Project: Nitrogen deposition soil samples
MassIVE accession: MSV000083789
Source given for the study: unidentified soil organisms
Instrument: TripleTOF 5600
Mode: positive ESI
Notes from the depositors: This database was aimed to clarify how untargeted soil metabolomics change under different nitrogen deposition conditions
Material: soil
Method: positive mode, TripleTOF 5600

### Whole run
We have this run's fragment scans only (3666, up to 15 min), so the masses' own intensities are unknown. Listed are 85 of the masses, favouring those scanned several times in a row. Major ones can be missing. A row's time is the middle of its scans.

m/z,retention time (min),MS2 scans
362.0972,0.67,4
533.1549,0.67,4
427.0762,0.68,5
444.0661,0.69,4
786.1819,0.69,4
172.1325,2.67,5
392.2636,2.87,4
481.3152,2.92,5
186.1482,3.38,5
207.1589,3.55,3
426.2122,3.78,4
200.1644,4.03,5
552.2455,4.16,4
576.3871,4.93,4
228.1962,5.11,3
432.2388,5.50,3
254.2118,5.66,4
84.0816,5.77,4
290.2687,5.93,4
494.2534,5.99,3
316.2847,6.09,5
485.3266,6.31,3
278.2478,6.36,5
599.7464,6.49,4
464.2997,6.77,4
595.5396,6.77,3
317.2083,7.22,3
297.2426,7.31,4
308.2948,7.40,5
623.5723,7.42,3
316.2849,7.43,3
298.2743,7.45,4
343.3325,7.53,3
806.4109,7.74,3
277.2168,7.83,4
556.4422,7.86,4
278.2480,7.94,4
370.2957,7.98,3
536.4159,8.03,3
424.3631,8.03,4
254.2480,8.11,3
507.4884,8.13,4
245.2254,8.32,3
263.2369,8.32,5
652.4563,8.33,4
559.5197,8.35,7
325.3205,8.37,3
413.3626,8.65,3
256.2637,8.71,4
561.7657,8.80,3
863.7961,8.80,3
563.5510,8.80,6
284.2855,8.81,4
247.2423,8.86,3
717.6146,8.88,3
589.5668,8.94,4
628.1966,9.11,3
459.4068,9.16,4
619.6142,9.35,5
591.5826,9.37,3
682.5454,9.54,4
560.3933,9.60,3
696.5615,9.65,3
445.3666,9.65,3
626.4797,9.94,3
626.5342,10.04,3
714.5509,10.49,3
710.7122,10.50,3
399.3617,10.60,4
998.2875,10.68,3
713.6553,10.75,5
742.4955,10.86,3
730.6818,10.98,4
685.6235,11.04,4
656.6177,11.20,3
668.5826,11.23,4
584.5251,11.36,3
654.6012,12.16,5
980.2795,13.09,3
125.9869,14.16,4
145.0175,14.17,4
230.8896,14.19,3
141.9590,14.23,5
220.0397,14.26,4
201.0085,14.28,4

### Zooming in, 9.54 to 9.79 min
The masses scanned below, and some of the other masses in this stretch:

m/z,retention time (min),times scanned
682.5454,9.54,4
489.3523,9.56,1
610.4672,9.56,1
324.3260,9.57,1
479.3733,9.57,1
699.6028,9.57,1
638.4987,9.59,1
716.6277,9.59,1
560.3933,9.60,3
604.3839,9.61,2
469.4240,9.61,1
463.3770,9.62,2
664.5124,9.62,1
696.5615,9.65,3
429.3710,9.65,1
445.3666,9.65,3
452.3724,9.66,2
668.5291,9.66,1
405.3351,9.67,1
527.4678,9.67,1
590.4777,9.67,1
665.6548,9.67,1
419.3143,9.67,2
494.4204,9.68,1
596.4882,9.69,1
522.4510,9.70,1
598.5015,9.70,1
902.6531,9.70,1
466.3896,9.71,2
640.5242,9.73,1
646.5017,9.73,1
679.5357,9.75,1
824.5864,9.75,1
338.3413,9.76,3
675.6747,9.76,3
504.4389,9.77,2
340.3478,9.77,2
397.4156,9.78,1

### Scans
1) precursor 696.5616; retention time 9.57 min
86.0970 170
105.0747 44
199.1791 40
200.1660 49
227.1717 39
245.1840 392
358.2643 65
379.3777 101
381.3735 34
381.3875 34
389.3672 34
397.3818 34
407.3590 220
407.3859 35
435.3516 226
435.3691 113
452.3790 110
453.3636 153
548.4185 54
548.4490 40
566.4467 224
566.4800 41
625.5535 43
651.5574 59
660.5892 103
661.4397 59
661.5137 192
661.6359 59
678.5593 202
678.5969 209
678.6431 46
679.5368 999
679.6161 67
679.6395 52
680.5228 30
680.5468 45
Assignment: Likely formula C38H70N4O6 ([M+NH4]+, ion C38H74N5O6+). This scan alone may not settle the call.
Possible structures for C38H70N4O6 [M+NH4]+ (probability):
  CCCCCCCCCCCC1CC(=O)NC(CC(C)C)C(=O)NC(CC(C)C)C(=O)NC(CC(C)C)C(=O)NC(CC(C)C)C(=O)O1 (in silico), p=0.07
  CC(C)CCCCCCCCC1CC(=O)NC(CC(C)C)C(=O)NC(CC(C)C)C(=O)NC(CC(C)C)C(=O)NC(CC(C)C)C(=O)O1 (in silico), p=0.03
  other, p=0.90
Annotated peaks:
  679.5368 C38H71N4O6+
  625.5535 C37H73N2O5+
  566.4467 C36H58N2O3+•
  453.3636 C21H49N4O6+
  452.3790 C21H50N5O5+
  435.3516 C21H47N4O5+
  407.3590 C20H47N4O4+
  379.3777 C23H47N4+
  200.1660 C11H22NO2+
  86.0970 C5H12N+

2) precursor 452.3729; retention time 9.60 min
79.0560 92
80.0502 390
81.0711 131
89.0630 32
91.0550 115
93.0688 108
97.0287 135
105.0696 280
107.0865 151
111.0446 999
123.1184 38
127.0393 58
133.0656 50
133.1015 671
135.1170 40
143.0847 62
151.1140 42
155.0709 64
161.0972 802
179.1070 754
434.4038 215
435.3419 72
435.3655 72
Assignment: Best ion formula, uncertain: C27H50NO4+.
Annotated peaks:
  179.1070 C11H15O2+
  161.0972 C11H13O+
  155.0709 C8H11O3+
  143.0847 C11H11+
  133.1015 C10H13+
  133.0656 C9H9O+
  127.0393 C6H7O3+
  111.0446 C6H7O2+
  107.0865 C8H11+
  105.0696 C8H9+
  97.0287 C5H5O2+
  93.0688 C7H9+
  91.0550 C7H7+
  81.0711 C6H9+

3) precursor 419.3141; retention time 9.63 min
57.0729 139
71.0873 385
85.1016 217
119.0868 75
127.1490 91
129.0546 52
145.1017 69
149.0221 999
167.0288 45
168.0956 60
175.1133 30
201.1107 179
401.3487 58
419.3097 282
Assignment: [M+H]+ of C26H42O4; a weak lead is Diisononyl phthalate, CC(C)CCCCCCOC(=O)c1ccccc1C(=O)OCCCCCCC(C)C or something close to it. This scan alone may not settle the call.
Annotated peaks:
  201.1107 C10H17O4+
  149.0221 C8H5O3+
  145.1017 C11H13+
  129.0546 C6H9O3+
  127.1490 C9H19+
  119.0868 C9H11+
  85.1016 C6H13+

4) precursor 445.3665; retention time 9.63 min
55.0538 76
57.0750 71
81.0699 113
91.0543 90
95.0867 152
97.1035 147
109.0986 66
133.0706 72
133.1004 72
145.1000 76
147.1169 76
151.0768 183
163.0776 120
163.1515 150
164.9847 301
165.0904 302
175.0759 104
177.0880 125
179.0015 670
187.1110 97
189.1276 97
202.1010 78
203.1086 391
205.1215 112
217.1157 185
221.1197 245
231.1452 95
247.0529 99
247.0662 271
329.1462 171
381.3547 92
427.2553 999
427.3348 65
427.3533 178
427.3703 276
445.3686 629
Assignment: Best ion formula, uncertain: C29H49O3+. Some main peaks are unassigned, so the spectrum may be mixed.

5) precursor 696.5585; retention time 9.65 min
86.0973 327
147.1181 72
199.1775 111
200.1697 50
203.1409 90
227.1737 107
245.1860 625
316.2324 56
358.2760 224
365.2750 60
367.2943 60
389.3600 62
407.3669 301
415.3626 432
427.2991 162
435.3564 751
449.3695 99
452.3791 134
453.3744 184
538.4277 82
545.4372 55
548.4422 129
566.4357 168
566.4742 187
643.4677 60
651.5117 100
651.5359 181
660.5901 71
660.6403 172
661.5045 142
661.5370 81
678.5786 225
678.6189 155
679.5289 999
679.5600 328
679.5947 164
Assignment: Likely formula C38H70N4O6 ([M+NH4]+, ion C38H74N5O6+).
Annotated peaks:
  679.5600 C38H73N5O5+•
  566.4742 C34H64NO5+
  538.4277 C35H56NO3+
  452.3791 C21H50N5O5+
  449.3695 C22H49N4O5+
  415.3626 C22H47N4O3+
  389.3600 C23H49O4+
  365.2750 C16H37N4O5+
  358.2760 C23H36NO2+
  316.2324 C14H30N5O3+
  245.1860 C12H25N2O3+
  147.1181 C11H15+
  86.0973 C5H12N+

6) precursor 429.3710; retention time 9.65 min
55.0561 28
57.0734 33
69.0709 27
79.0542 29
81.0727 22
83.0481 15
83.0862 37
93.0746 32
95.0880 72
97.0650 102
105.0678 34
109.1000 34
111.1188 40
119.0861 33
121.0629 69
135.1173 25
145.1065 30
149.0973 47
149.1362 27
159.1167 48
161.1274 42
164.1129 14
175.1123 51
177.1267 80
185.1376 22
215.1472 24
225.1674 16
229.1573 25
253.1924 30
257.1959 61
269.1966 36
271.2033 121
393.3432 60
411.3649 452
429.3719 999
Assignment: Best ion formula, uncertain: C29H49O2+. This scan alone may not settle the call.
Annotated peaks:
  429.3719 C29H49O2+ (precursor)
  411.3649 C29H47O+
  229.1573 C16H21O+
  177.1267 C12H17O+
  175.1123 C12H15O+
  159.1167 C12H15+
  149.0973 C10H13O+
  135.1173 C10H15+
  119.0861 C9H11+
  109.1000 C8H13+
  97.0650 C6H9O+
  83.0862 C6H11+
  79.0542 C6H7+
  69.0709 C5H9+

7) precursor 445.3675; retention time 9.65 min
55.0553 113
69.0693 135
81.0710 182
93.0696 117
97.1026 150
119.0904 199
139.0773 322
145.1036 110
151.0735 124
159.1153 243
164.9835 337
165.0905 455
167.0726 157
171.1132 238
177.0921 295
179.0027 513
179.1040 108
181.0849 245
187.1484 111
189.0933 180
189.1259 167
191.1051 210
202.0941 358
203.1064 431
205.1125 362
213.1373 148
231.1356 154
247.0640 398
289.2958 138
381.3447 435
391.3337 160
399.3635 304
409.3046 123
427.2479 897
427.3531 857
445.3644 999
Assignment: Best ion formula, uncertain: C29H49O3+.

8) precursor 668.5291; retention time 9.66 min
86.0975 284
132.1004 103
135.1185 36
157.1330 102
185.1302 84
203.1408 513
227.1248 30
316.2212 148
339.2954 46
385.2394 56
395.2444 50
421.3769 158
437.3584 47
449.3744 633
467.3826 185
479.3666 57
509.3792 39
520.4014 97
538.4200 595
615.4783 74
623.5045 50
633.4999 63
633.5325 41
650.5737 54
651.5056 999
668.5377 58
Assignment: Likely formula C36H66N4O6 ([M+NH4]+, ion C36H70N5O6+). Class: Peptidomimetics.
Annotated peaks:
  668.5377 C36H70N5O6+ (precursor)
  651.5056 C36H67N4O6+
  538.4200 C30H56N3O5+
  520.4014 C31H54NO5+
  449.3744 C27H49N2O3+
  437.3584 C22H49N2O6+
  395.2444 C22H35O6+
  316.2212 C15H30N3O4+
  203.1408 C12H17N3+•
  157.1330 C8H17N2O+
  86.0975 C5H12N+

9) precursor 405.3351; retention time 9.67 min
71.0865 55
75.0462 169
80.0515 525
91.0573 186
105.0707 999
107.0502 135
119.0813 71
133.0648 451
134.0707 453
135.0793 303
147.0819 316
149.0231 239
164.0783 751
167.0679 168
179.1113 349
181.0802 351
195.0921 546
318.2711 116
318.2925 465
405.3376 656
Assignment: Small ions: 107.0502 C7H7O+, 105.0707 C8H9+, 71.0865 C5H11+.

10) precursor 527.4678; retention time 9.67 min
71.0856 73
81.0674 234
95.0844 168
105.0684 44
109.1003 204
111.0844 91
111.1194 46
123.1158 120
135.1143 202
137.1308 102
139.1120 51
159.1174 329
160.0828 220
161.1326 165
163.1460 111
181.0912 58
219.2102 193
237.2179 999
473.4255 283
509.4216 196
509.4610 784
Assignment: Best ion formula, uncertain: C32H63O5+.

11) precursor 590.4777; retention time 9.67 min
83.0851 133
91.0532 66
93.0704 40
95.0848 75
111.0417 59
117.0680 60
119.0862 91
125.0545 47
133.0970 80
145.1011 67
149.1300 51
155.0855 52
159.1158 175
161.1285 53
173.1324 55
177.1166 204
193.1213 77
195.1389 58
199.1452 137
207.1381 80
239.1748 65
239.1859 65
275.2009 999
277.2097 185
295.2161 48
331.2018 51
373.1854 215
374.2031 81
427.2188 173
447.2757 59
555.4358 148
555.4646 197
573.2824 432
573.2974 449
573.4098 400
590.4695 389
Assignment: Best ion formula, uncertain: C36H64NO5+.

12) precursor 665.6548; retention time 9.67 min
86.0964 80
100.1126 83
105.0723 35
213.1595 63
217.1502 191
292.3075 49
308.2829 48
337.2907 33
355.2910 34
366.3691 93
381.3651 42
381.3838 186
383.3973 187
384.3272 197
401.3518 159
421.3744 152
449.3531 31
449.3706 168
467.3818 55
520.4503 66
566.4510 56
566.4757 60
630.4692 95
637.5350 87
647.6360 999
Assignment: Ion formula C42H85N2O3+; adduct and structure open. This scan alone may not settle the call.

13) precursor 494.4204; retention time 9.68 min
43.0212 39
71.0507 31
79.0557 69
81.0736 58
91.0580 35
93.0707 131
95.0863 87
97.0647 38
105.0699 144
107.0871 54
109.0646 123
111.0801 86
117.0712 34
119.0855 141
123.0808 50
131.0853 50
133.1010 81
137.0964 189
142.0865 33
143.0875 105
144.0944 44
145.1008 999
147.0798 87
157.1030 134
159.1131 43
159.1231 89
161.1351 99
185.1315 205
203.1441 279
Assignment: Best ion formula, uncertain: C30H56NO4+.
Annotated peaks:
  203.1441 C14H19O+
  185.1315 C14H17+
  147.0798 C10H11O+
  145.1008 C11H13+
  137.0964 C9H13O+
  133.1010 C10H13+
  131.0853 C10H11+
  123.0808 C8H11O+
  119.0855 C9H11+
  111.0801 C7H11O+
  109.0646 C7H9O+
  105.0699 C8H9+
  95.0863 C7H11+
  93.0707 C7H9+

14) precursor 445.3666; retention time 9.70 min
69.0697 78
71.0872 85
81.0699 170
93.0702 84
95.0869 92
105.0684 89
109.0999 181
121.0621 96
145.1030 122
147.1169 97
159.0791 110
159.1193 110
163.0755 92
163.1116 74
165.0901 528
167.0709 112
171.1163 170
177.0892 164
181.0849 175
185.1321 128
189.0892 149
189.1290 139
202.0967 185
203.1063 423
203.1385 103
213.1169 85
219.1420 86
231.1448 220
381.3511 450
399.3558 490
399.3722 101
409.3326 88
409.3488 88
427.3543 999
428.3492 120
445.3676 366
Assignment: Best ion formula, uncertain: C29H49O3+.
Annotated peaks:
  445.3676 C29H49O3+ (precursor)
  427.3543 C29H47O2+
  409.3488 C29H45O+
  381.3511 C28H45+
  203.1063 C13H15O2+
  185.1321 C14H17+
  181.0849 C10H13O3+
  171.1163 C13H15+
  167.0709 C9H11O3+
  165.0901 C10H13O2+
  163.1116 C11H15O+
  163.0755 C10H11O2+
  147.1169 C11H15+
  93.0702 C7H9+
  81.0699 C6H9+
  69.0697 C5H9+

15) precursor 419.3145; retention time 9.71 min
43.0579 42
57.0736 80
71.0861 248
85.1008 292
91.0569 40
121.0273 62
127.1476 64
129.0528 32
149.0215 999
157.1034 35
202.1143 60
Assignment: Ion formula C26H43O4+; adduct and structure open. This scan alone may not settle the call.

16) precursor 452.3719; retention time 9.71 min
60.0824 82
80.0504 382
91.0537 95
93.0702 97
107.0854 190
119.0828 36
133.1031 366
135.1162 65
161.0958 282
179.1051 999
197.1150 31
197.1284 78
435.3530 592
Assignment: Small ions: 107.0854 C8H11+, 93.0702 C7H9+, 91.0537 C7H7+, 80.0504 C5H6N+.

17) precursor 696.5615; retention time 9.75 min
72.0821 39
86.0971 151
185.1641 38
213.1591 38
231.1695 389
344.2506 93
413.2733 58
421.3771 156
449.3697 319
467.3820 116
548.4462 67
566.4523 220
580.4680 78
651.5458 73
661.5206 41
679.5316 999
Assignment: Likely formula C38H70N4O6 ([M+NH4]+, ion C38H74N5O6+).
Annotated peaks:
  679.5316 C38H71N4O6+
  651.5458 C37H71N4O5+
  580.4680 C33H62N3O5+
  566.4523 C32H60N3O5+
  449.3697 C22H49N4O5+
  413.2733 C20H37N4O5+
  231.1695 C11H23N2O3+
  86.0971 C5H12N+

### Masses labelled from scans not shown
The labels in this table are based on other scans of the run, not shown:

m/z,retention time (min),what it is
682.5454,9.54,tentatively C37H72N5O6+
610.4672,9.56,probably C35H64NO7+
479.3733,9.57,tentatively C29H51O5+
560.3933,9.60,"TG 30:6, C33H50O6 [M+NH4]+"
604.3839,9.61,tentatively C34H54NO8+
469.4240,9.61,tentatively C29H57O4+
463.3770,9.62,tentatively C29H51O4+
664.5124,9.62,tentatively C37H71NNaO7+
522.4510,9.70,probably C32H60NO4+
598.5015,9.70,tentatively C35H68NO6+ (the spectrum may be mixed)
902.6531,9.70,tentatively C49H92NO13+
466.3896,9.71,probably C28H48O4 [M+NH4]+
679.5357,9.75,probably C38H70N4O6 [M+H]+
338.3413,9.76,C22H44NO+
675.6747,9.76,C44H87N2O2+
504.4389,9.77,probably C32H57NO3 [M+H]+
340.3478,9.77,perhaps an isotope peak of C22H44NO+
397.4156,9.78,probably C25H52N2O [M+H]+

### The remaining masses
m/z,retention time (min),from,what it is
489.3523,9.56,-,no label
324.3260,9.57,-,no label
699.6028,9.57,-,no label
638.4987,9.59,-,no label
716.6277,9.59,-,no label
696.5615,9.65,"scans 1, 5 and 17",probably C38H70N4O6 [M+NH4]+
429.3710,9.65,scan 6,tentatively C29H49O2+
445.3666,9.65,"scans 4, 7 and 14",tentatively C29H49O3+ (the spectrum may be mixed)
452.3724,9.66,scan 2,tentatively C27H50NO4+
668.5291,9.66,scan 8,probably C36H66N4O6 [M+NH4]+
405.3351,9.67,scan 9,no label
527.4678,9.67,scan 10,tentatively C32H63O5+
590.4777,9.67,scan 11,tentatively C36H64NO5+
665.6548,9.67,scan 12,probably C42H85N2O3+
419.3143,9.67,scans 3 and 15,"tentatively Diisononyl phthalate or an isomer, C26H42O4 [M+H]+, usually a lab contaminant"
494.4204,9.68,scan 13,tentatively C30H56NO4+
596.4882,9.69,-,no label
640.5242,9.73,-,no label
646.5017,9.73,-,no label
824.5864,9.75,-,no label